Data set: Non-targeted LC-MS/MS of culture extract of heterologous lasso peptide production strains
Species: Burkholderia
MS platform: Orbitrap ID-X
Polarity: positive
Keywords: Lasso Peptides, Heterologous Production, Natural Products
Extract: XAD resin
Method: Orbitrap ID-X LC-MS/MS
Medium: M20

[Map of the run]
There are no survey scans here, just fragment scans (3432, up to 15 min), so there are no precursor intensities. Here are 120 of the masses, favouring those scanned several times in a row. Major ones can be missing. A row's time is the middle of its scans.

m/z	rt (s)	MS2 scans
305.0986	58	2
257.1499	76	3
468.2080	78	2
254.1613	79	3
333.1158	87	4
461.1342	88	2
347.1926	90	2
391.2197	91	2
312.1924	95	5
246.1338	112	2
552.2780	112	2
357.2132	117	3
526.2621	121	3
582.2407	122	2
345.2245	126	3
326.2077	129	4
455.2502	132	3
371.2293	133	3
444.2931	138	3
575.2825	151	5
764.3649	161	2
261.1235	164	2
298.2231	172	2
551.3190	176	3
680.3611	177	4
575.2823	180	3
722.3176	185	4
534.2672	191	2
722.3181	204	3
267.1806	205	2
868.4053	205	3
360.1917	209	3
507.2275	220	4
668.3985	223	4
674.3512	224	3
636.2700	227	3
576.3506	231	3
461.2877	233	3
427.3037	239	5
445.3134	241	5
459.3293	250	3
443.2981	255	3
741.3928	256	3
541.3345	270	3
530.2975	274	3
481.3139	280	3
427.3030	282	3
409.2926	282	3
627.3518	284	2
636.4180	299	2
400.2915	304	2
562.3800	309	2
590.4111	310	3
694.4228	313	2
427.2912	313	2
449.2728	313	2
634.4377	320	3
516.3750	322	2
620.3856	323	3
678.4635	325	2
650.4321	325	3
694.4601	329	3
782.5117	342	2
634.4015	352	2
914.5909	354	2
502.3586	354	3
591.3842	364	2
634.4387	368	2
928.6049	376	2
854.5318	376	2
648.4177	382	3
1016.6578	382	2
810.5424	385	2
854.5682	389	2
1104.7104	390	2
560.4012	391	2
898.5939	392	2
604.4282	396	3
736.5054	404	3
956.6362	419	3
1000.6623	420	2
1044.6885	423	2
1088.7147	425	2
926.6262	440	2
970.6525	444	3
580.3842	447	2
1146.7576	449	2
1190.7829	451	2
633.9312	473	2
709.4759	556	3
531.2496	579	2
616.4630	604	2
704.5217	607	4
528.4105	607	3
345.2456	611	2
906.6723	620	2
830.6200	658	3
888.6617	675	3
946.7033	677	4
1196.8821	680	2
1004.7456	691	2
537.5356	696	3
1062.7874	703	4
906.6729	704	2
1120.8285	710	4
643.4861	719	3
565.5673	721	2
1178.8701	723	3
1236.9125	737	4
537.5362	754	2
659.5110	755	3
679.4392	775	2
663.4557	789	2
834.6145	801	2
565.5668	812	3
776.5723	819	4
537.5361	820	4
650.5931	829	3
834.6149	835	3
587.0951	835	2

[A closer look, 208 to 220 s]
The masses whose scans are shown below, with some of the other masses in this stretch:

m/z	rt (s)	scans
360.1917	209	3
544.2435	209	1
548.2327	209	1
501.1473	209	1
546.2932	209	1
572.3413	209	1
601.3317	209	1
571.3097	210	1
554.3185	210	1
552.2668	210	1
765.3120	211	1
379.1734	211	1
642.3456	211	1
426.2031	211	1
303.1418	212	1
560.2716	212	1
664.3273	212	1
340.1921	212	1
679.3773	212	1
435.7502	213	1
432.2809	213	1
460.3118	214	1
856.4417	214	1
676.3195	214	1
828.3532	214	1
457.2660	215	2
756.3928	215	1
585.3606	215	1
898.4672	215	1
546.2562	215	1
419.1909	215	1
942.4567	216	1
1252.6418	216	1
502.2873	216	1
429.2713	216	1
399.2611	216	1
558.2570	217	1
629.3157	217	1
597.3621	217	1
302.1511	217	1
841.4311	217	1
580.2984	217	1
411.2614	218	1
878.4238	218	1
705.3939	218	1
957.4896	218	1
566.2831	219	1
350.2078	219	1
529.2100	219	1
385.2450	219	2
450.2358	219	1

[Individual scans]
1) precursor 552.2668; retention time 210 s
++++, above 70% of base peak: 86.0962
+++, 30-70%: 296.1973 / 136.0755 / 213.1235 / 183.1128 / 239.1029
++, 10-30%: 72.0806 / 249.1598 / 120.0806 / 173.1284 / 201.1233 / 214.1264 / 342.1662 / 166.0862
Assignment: Best ion formula, uncertain: C25H38N5O9+.
Annotated peaks: m/z 72.0806 C4H10N+; m/z 86.0962 C5H12N+; m/z 120.0806 C8H10N+; m/z 136.0755 C8H10NO+; m/z 166.0862 C9H12NO2+; m/z 173.1284 C8H17N2O2+; m/z 183.1128 C9H15N2O2+; m/z 201.1233 C9H17N2O3+; m/z 213.1235 C10H17N2O3+; m/z 239.1029 C11H15N2O4+; m/z 249.1598 C14H21N2O2+; m/z 296.1973 C15H26N3O3+; m/z 342.1662 C15H24N3O6+

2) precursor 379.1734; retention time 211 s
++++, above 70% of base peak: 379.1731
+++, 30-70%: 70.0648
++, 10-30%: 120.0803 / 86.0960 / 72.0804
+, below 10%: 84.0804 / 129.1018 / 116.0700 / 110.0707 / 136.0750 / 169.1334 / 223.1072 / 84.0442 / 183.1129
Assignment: Small ions: 169.1334 C9H17N2O+, 120.0803 C8H10N+, 116.0700 C5H10NO2+, 110.0707 C5H8N3+, 86.0960 C5H12N+, 84.0804 C5H10N+, 84.0442 C4H6NO+, 72.0804 C4H10N+, 70.0648 C4H8N+. Candidate ion formulas, none certain: C16H23N6O5+, score 0.13.

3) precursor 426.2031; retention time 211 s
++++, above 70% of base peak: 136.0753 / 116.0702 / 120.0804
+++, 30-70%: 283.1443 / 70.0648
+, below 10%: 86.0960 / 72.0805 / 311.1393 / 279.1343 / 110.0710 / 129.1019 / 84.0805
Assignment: Tentatively Phe-Tyr-Pro, NC(Cc1ccccc1)C(=O)NC(Cc1ccc(O)cc1)C(=O)N1CCCC1C(=O)O or a related isomer (C23H27N3O5, [M+H]+). Likely class: Carboxylic acids and derivatives.
Possible structures for C23H27N3O5 [M+H]+ (probability): Phe-Tyr-Pro, NC(Cc1ccccc1)C(=O)NC(Cc1ccc(O)cc1)C(=O)N1CCCC1C(=O)O: 44%; not listed: 56%
Annotated peaks: m/z 70.0648 C4H8N+; m/z 72.0805 C4H10N+; m/z 86.0960 C5H12N+; m/z 116.0702 C5H10NO2+; m/z 120.0804 C8H10N+; m/z 136.0753 C8H10NO+; m/z 279.1343 C14H19N2O4+; m/z 283.1443 C17H19N2O2+; m/z 311.1393 C18H19N2O3+

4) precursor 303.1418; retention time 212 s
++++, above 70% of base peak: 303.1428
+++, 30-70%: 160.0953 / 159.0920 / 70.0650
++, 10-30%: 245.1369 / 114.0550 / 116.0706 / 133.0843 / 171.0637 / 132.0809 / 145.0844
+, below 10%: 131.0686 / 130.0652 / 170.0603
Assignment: Small ions: 159.0920 C10H11N2+, 132.0809 C9H10N+, 130.0652 C9H8N+, 116.0706 C5H10NO2+, 114.0550 C5H8NO2+, 70.0650 C4H8N+.

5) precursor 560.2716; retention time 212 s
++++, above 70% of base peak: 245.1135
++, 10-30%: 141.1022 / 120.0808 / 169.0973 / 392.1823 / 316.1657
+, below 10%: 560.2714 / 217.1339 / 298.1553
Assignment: [M+H]+ of C27H37N5O8; probably CC(N)C(=O)N1CCCC1C(=O)NC(Cc1ccccc1)C(=O)N1CCCC1C(=O)NC(CCC(=O)O)C(=O)O or a near isomer. Likely class: Polypeptides.
Annotated peaks: m/z 120.0808 C8H10N+; m/z 141.1022 C7H13N2O+; m/z 169.0973 C8H13N2O2+; m/z 217.1339 C13H17N2O+; m/z 245.1135 C10H17N2O5+; m/z 316.1657 C17H22N3O3+; m/z 392.1823 C19H26N3O6+; m/z 560.2714 C27H38N5O8+ (precursor)

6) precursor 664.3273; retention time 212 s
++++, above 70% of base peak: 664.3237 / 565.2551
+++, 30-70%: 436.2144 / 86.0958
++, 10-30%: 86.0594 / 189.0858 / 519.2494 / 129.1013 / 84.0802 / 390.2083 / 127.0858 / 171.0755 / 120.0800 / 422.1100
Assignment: C28H47N7NaO10+; most likely C28H47N7O10 as [M+Na]+. No structure assigned. This scan alone may not settle the call.
Annotated peaks: m/z 84.0802 C5H10N+; m/z 86.0594 C4H8NO+; m/z 86.0958 C5H12N+; m/z 120.0800 C8H10N+; m/z 127.0858 C6H11N2O+; m/z 129.1013 C6H13N2O+; m/z 171.0755 C7H11N2O3+; m/z 189.0858 C6H10N6Na+; m/z 422.1100 C19H20NO10+; m/z 664.3237 C28H47N7NaO10+ (precursor)

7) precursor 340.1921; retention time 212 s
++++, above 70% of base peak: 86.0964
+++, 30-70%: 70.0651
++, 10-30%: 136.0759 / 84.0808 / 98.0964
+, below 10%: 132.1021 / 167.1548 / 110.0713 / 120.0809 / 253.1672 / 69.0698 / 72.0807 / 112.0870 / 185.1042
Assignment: Small ions: 167.1548 C10H19N2+, 136.0759 C8H10NO+, 132.1021 C6H14NO2+, 120.0809 C8H10N+, 110.0713 C5H8N3+, 98.0964 C6H12N+, 86.0964 C5H12N+, 84.0808 C5H10N+, 70.0651 C4H8N+, 69.0698 C5H9+.

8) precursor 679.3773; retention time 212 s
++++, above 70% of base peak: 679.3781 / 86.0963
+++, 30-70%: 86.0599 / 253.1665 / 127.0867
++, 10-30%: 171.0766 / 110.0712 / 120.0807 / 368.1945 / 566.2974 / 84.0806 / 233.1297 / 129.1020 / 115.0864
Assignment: Small ions: 171.0766 C7H11N2O3+, 129.1020 C6H13N2O+, 127.0867 C6H11N2O+, 120.0807 C8H10N+, 115.0864 C5H11N2O+, 110.0712 C5H8N3+, 86.0963 C5H12N+, 86.0599 C4H8NO+, 84.0806 C5H10N+.

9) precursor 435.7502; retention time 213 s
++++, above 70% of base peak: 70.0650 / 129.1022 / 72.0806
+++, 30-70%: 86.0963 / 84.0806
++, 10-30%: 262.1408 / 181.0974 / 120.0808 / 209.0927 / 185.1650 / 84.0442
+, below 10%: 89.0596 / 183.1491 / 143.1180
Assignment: Small ions: 143.1180 C7H15N2O+, 129.1022 C6H13N2O+, 120.0808 C8H10N+, 89.0596 C4H9O2+, 86.0963 C5H12N+, 84.0806 C5H10N+, 84.0442 C4H6NO+, 72.0806 C4H10N+, 70.0650 C4H8N+.

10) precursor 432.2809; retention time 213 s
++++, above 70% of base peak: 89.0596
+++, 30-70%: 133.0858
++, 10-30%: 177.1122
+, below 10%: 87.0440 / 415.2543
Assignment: Likely Nonaethylene glycol, OCCOCCOCCOCCOCCOCCOCCOCCOCCO (C18H38O10, [M+NH4]+). Likely class: Organooxygen compounds.
Possible structures for C18H38O10 [M+NH4]+ (probability): Nonaethylene glycol, OCCOCCOCCOCCOCCOCCOCCOCCOCCO: 88%; not listed: 12%
Annotated peaks: m/z 87.0440 C4H7O2+; m/z 89.0596 C4H9O2+ from *CCOCCO; m/z 177.1122 C8H17O4+ from *CCOCCOCCOCCO

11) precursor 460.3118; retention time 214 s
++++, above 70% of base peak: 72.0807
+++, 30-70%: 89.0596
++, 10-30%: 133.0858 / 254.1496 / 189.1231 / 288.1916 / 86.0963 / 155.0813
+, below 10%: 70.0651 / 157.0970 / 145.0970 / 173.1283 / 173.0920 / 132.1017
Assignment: Small ions: 173.1283 C8H17N2O2+, 173.0920 C7H13N2O3+, 157.0970 C7H13N2O2+, 155.0813 C7H11N2O2+, 145.0970 C6H13N2O2+, 132.1017 C6H14NO2+, 89.0596 C4H9O2+, 86.0963 C5H12N+, 72.0807 C4H10N+, 70.0651 C4H8N+.

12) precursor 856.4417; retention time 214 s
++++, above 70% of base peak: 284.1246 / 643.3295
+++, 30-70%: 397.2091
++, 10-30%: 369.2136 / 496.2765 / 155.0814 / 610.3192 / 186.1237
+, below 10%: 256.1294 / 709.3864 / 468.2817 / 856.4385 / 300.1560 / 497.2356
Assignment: C37H62N9O14+; most likely C37H61N9O14 as [M+H]+. No structure assigned. Likely class: Carboxylic acids and derivatives.
Possible structures for C37H61N9O14 [M+H]+ (probability): CCC(C)C(NC(=O)C(CCC(=O)O)NC(=O)CNC(=O)C1CCCN1C(=O)C(NC(=O)C(N)CC(N)=O)C(C)C)C(=O)NC(C(=O)NC(CCC(=O)O)C(=O)O)C(C)C (in silico): 7%; CC(C)CC(NC(=O)C(CCC(=O)O)NC(=O)CNC(=O)C1CCCN1C(=O)C(NC(=O)C(N)CC(N)=O)C(C)C)C(=O)NC(C(=O)NC(CCC(=O)O)C(=O)O)C(C)C (in silico): 4%; not listed: 89%
Annotated peaks: m/z 155.0814 C7H11N2O2+; m/z 186.1237 C8H16N3O2+; m/z 856.4385 C37H62N9O14+ (precursor)

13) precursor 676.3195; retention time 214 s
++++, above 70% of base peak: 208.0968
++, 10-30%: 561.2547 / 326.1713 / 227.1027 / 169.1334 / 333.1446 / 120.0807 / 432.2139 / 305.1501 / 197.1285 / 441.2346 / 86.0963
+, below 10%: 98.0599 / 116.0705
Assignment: C32H46N5O11+; most likely C32H45N5O11 as [M+H]+. No structure assigned. Likely class: Polypeptides.
Possible structures for C32H45N5O11 [M+H]+ (probability): CC(O)C(=O)NC(Cc1ccc(O)cc1)C(=O)N1CCCC1C(=O)NC(C(=O)NC(CCC(=O)O)C(=O)N1CCCC1C(=O)O)C(C)C (in silico): 10%; not listed: 90%
Annotated peaks: m/z 86.0963 C5H12N+; m/z 98.0599 C5H8NO+; m/z 116.0705 C5H10NO2+; m/z 120.0807 C8H10N+; m/z 169.1334 C9H17N2O+; m/z 197.1285 C10H17N2O2+; m/z 208.0968 C11H14NO3+; m/z 227.1027 C10H15N2O4+; m/z 305.1501 C16H21N2O4+; m/z 326.1713 C15H24N3O5+; m/z 333.1446 C17H21N2O5+; m/z 432.2139 C22H30N3O6+; m/z 561.2547 C27H37N4O9+

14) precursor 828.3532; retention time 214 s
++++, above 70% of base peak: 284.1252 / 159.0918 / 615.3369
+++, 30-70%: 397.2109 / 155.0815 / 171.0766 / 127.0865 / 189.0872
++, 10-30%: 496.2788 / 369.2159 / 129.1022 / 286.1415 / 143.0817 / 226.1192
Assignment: Small ions: 171.0766 C7H11N2O3+, 159.0918 C10H11N2+, 155.0815 C7H11N2O2+, 143.0817 C6H11N2O2+, 129.1022 C6H13N2O+, 127.0865 C6H11N2O+.

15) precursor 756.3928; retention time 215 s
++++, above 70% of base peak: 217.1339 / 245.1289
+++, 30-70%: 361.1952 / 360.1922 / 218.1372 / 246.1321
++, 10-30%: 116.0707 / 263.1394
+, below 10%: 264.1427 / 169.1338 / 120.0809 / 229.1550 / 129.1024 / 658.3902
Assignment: Best ion formula, uncertain: C37H54N7O10+.
Annotated peaks: m/z 116.0707 C5H10NO2+; m/z 120.0809 C8H10N+; m/z 129.1024 C6H13N2O+; m/z 169.1338 C9H17N2O+; m/z 217.1339 C13H17N2O+; m/z 229.1550 C11H21N2O3+; m/z 245.1289 C14H17N2O2+; m/z 263.1394 C14H19N2O3+; m/z 658.3902 C33H52N7O7+ (C4H2O3 lost)

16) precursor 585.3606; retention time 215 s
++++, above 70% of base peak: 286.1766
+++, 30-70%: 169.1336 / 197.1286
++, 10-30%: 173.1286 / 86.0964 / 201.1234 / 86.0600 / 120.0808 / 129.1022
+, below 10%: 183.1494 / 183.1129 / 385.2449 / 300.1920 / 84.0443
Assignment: Best ion formula, uncertain: C27H49N6O8+.
Annotated peaks: m/z 84.0443 C4H6NO+; m/z 86.0600 C4H8NO+; m/z 86.0964 C5H12N+; m/z 120.0808 C8H10N+; m/z 129.1022 C6H13N2O+; m/z 169.1336 C9H17N2O+; m/z 173.1286 C8H17N2O2+; m/z 183.1129 C9H15N2O2+; m/z 183.1494 C10H19N2O+; m/z 197.1286 C10H17N2O2+; m/z 201.1234 C9H17N2O3+; m/z 286.1766 C13H24N3O4+; m/z 300.1920 C14H26N3O4+; m/z 385.2449 C18H33N4O5+

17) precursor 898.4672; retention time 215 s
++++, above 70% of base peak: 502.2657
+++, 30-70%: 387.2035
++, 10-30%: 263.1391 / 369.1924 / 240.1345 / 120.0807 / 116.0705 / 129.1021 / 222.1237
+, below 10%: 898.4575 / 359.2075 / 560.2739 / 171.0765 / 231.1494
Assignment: Best ion formula, uncertain: C41H65N9NaO12+. This ion alone may not settle the call.
Annotated peaks: m/z 116.0705 C5H10NO2+; m/z 120.0807 C8H10N+; m/z 129.1021 C6H13N2O+; m/z 171.0765 C7H11N2O3+; m/z 222.1237 C11H16N3O2+; m/z 231.1494 C14H19N2O+; m/z 240.1345 C11H18N3O3+; m/z 263.1391 C14H19N2O3+; m/z 898.4575 C41H65N9NaO12+ (precursor)

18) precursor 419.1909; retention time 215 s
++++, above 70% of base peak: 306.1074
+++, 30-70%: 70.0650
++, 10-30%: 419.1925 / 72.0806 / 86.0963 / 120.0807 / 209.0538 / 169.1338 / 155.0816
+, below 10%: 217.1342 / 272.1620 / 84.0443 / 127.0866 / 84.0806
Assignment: C18H28N4NaO6+; most likely C18H28N4O6 as [M+Na]+. No structure assigned.
Annotated peaks: m/z 70.0650 C4H8N+; m/z 72.0806 C4H10N+; m/z 84.0443 C4H6NO+; m/z 84.0806 C5H10N+; m/z 86.0963 C5H12N+; m/z 120.0807 C8H10N+; m/z 127.0866 C6H11N2O+; m/z 155.0816 C7H11N2O2+; m/z 169.1338 C9H17N2O+; m/z 209.0538 C7H10N2NaO4+; m/z 217.1342 C13H17N2O+; m/z 272.1620 C15H23NNaO2+; m/z 419.1925 C18H28N4NaO6+ (precursor)

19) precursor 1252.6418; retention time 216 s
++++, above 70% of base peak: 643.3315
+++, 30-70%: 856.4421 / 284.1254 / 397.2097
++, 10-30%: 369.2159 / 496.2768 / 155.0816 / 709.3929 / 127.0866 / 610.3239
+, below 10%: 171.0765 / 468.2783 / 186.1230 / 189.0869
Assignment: Small ions: 171.0765 C7H11N2O3+, 155.0816 C7H11N2O2+, 127.0866 C6H11N2O+.

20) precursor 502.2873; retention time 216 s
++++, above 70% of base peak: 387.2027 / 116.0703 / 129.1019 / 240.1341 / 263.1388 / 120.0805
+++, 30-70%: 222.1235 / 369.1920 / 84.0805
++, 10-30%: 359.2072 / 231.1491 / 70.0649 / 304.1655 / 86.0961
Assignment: Small ions: 120.0805 C8H10N+, 116.0703 C5H10NO2+, 86.0961 C5H12N+, 84.0805 C5H10N+, 70.0649 C4H8N+.

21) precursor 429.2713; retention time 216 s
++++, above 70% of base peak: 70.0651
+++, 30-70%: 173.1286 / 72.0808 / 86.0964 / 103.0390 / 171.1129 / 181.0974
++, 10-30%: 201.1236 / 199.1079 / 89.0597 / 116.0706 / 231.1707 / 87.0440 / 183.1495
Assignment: C20H37N4O6+; most likely C20H36N4O6 as [M+H]+. No structure assigned.
Annotated peaks: m/z 70.0651 C4H8N+; m/z 72.0808 C4H10N+; m/z 86.0964 C5H12N+; m/z 87.0440 C4H7O2+; m/z 89.0597 C4H9O2+; m/z 103.0390 C4H7O3+; m/z 116.0706 C5H10NO2+; m/z 171.1129 C8H15N2O2+; m/z 173.1286 C8H17N2O2+; m/z 181.0974 C9H13N2O2+; m/z 183.1495 C10H19N2O+; m/z 199.1079 C9H15N2O3+; m/z 201.1236 C9H17N2O3+; m/z 231.1707 C11H23N2O3+

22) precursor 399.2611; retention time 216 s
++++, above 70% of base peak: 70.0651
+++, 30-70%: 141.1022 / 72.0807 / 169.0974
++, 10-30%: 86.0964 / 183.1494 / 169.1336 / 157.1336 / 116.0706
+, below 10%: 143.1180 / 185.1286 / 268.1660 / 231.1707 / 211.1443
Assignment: C19H35N4O5+; most likely C19H34N4O5 as [M+H]+. No structure assigned. Likely class: Polypeptides.
Possible structures for C19H34N4O5 [M+H]+ (probability): CC(C)CC(NC(=O)C(NC(=O)C1CCCN1C(=O)C(C)N)C(C)C)C(=O)O (in silico): 10%; CCC(C)C(NC(=O)C(NC(=O)C1CCCN1C(=O)C(C)N)C(C)C)C(=O)O (in silico): 5%; not listed: 85%
Annotated peaks: m/z 70.0651 C4H8N+; m/z 72.0807 C4H10N+; m/z 86.0964 C5H12N+; m/z 116.0706 C5H10NO2+; m/z 141.1022 C7H13N2O+; m/z 143.1180 C7H15N2O+; m/z 157.1336 C8H17N2O+; m/z 169.0974 C8H13N2O2+; m/z 169.1336 C9H17N2O+; m/z 183.1494 C10H19N2O+; m/z 185.1286 C9H17N2O2+; m/z 211.1443 C11H19N2O2+; m/z 231.1707 C11H23N2O3+; m/z 268.1660 C13H22N3O3+

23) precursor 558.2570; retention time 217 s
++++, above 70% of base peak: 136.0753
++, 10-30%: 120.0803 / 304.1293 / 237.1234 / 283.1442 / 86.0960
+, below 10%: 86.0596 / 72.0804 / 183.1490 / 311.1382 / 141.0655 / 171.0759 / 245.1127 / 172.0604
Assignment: Best ion formula, uncertain: C27H36N5O8+.
Annotated peaks: m/z 72.0804 C4H10N+; m/z 86.0596 C4H8NO+; m/z 86.0960 C5H12N+; m/z 120.0803 C8H10N+; m/z 136.0753 C8H10NO+; m/z 141.0655 C6H9N2O2+; m/z 171.0759 C7H11N2O3+; m/z 183.1490 C10H19N2O+; m/z 237.1234 C12H17N2O3+; m/z 283.1442 C17H19N2O2+; m/z 304.1293 C15H18N3O4+; m/z 311.1382 C18H19N2O3+

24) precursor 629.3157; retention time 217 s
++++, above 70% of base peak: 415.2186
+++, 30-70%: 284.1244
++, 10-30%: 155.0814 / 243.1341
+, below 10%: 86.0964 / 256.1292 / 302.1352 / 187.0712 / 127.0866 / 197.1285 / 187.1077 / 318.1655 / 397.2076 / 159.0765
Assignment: C27H45N6O11+; most likely C27H44N6O11 as [M+H]+. No structure assigned.
Annotated peaks: m/z 86.0964 C5H12N+; m/z 127.0866 C6H11N2O+; m/z 155.0814 C7H11N2O2+; m/z 159.0765 C6H11N2O3+; m/z 187.0712 C7H11N2O4+; m/z 187.1077 C8H15N2O3+; m/z 197.1285 C10H17N2O2+; m/z 256.1292 C11H18N3O4+; m/z 284.1244 C12H18N3O5+; m/z 302.1352 C12H20N3O6+; m/z 318.1655 C13H24N3O6+

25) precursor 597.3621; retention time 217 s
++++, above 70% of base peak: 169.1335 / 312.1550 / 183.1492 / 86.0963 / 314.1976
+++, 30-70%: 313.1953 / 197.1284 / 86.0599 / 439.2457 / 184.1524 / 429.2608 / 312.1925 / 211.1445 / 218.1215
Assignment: C28H49N6O8+; most likely C28H48N6O8 as [M+H]+. No structure assigned. Likely class: Polypeptides. This scan alone may not settle the call.
Annotated peaks: m/z 86.0599 C4H8NO+; m/z 86.0963 C5H12N+; m/z 169.1335 C9H17N2O+; m/z 183.1492 C10H19N2O+; m/z 197.1284 C10H17N2O2+; m/z 211.1445 C11H19N2O2+; m/z 312.1550 C14H22N3O5+; m/z 312.1925 C15H26N3O4+; m/z 313.1953 C24H25+; m/z 429.2608 C21H37N2O7+

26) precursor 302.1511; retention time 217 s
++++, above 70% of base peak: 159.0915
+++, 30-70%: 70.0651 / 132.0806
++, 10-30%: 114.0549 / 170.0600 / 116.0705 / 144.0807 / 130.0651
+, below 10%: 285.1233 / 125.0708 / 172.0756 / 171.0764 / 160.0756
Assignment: [M+H]+ of C16H19N3O3; probably trp-pro, NC(Cc1c[nH]c2ccccc12)C(=O)N1CCCC1C(=O)O or a near isomer. Likely class: Carboxylic acids and derivatives.
Annotated peaks: m/z 70.0651 C4H8N+; m/z 114.0549 C5H8NO2+; m/z 116.0705 C5H10NO2+; m/z 125.0708 C6H9N2O+; m/z 130.0651 C9H8N+; m/z 132.0806 C9H10N+; m/z 144.0807 C10H10N+; m/z 159.0915 C10H11N2+; m/z 170.0600 C11H8NO+; m/z 172.0756 C11H10NO+; m/z 285.1233 C16H17N2O3+ (NH3 lost)

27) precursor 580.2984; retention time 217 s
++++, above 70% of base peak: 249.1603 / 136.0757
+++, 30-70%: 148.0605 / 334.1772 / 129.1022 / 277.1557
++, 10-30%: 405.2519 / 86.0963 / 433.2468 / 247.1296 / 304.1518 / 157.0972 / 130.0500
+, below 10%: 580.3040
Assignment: Best ion formula, uncertain: C27H42N5O9+.
Possible structures for C27H41N5O9 [M+H]+ (probability): CCC(C)C(NC(=O)C(N)CCC(=O)O)C(=O)NC(Cc1ccc(O)cc1)C(=O)NCC(=O)NC(C(=O)O)C(C)C: 10%; CC(=O)NC(CCCCN)C(=O)NC(CC(C)C)C(=O)NC(Cc1ccc(O)cc1)C(=O)NC(CC(=O)O)C(=O)O: 4%; CCC(C)C(NC(=O)C(N)Cc1ccc(O)cc1)C(=O)NCC(=O)NC(CC(=O)O)C(=O)NC(CC(C)C)C(=O)O (in silico): 4%; not listed: 82%
Annotated peaks: m/z 86.0963 C5H12N+; m/z 129.1022 C6H13N2O+; m/z 130.0500 C5H8NO3+; m/z 136.0757 C8H10NO+; m/z 148.0605 C5H10NO4+; m/z 157.0972 C7H13N2O2+; m/z 247.1296 C10H19N2O5+; m/z 249.1603 C14H21N2O2+; m/z 277.1557 C15H21N2O3+; m/z 580.3040 C27H42N5O9+ (precursor)

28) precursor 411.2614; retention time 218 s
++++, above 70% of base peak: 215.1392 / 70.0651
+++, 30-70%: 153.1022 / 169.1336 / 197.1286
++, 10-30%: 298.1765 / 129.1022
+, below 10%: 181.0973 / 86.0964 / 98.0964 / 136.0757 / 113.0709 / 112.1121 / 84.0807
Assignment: C20H35N4O5+; most likely C20H34N4O5 as [M+H]+. No structure assigned. Likely class: Polypeptides.
Annotated peaks: m/z 70.0651 C4H8N+; m/z 84.0807 C5H10N+; m/z 86.0964 C5H12N+; m/z 98.0964 C6H12N+; m/z 112.1121 C7H14N+; m/z 113.0709 C5H9N2O+; m/z 129.1022 C6H13N2O+; m/z 136.0757 C8H10NO+; m/z 153.1022 C8H13N2O+; m/z 169.1336 C9H17N2O+; m/z 181.0973 C9H13N2O2+; m/z 197.1286 C10H17N2O2+; m/z 215.1392 C10H19N2O3+; m/z 298.1765 C14H24N3O4+

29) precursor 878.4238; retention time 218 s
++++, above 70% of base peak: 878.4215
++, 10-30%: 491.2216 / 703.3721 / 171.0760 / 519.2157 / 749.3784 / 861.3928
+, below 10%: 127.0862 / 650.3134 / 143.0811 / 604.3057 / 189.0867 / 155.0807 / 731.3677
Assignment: Appears at about the same time as scan 12, and together they fit one molecule, C37H61N9O14, as [M+H]+ there and [M+Na]+ here. That would make the ion C37H61N9NaO14+.
Annotated peaks: m/z 127.0862 C6H11N2O+; m/z 143.0811 C6H11N2O2+; m/z 155.0807 C7H11N2O2+; m/z 171.0760 C7H11N2O3+; m/z 749.3784 C32H54N8NaO11+; m/z 861.3928 C37H58N8NaO14+ (NH3 lost); m/z 878.4215 C37H61N9NaO14+ (precursor)

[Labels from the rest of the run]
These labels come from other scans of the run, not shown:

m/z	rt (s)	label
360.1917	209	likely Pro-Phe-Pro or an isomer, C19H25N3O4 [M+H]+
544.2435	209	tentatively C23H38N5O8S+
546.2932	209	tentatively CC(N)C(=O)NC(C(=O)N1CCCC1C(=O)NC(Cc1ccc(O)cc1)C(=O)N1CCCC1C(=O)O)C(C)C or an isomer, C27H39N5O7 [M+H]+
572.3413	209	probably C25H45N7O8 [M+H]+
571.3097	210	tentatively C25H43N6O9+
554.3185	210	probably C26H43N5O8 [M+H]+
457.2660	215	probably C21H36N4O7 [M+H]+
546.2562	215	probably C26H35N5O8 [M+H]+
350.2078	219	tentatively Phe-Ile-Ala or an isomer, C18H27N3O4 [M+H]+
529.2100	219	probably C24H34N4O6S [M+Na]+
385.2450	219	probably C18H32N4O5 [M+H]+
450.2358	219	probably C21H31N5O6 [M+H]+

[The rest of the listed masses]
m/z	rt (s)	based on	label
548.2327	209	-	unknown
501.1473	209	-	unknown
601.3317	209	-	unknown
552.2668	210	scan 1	tentatively C25H38N5O9+
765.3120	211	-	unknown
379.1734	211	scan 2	unknown
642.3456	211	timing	probably [M+H]+ of the molecule that gives 664.3273 (C28H47N7O10)
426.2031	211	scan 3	tentatively Phe-Tyr-Pro or an isomer, C23H27N3O5 [M+H]+
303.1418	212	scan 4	unknown
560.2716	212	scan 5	likely CC(N)C(=O)N1CCCC1C(=O)NC(Cc1ccccc1)C(=O)N1CCCC1C(=O)NC(CCC(=O)O)C(=O)O or an isomer, C27H37N5O8 [M+H]+
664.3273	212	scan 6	probably C28H47N7O10 [M+Na]+
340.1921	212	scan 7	unknown
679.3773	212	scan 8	unknown
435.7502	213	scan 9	unknown
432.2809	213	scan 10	likely Nonaethylene glycol, C18H38O10 [M+NH4]+, usually a lab contaminant
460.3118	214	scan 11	unknown
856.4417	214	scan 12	probably C37H61N9O14 [M+H]+
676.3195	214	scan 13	probably C32H45N5O11 [M+H]+
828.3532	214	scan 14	unknown
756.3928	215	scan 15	tentatively C37H54N7O10+
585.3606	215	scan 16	tentatively C27H49N6O8+
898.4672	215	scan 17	tentatively C41H65N9NaO12+
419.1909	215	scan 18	probably C18H28N4O6 [M+Na]+
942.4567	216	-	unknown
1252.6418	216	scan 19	unknown
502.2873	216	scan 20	unknown
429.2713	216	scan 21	probably C20H36N4O6 [M+H]+
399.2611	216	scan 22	probably C19H34N4O5 [M+H]+
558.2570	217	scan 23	tentatively C27H36N5O8+
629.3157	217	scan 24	probably C27H44N6O11 [M+H]+
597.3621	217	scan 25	probably C28H48N6O8 [M+H]+
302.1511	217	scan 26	likely trp-pro or an isomer, C16H19N3O3 [M+H]+
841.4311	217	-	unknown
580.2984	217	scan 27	tentatively C27H42N5O9+
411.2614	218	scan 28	probably C20H34N4O5 [M+H]+
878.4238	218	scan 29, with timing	probably [M+Na]+ of the molecule that gives 856.4417 (C37H61N9O14)
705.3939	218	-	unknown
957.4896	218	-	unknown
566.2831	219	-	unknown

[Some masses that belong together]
- At 212 s, 2 masses probably come from one molecule, C28H47N7O10: 664.3273 [M+Na]+ and 642.3456 [M+H]+.
- At 214 s, 2 masses probably come from one molecule, C37H61N9O14: 856.4417 [M+H]+ and 878.4238 [M+Na]+.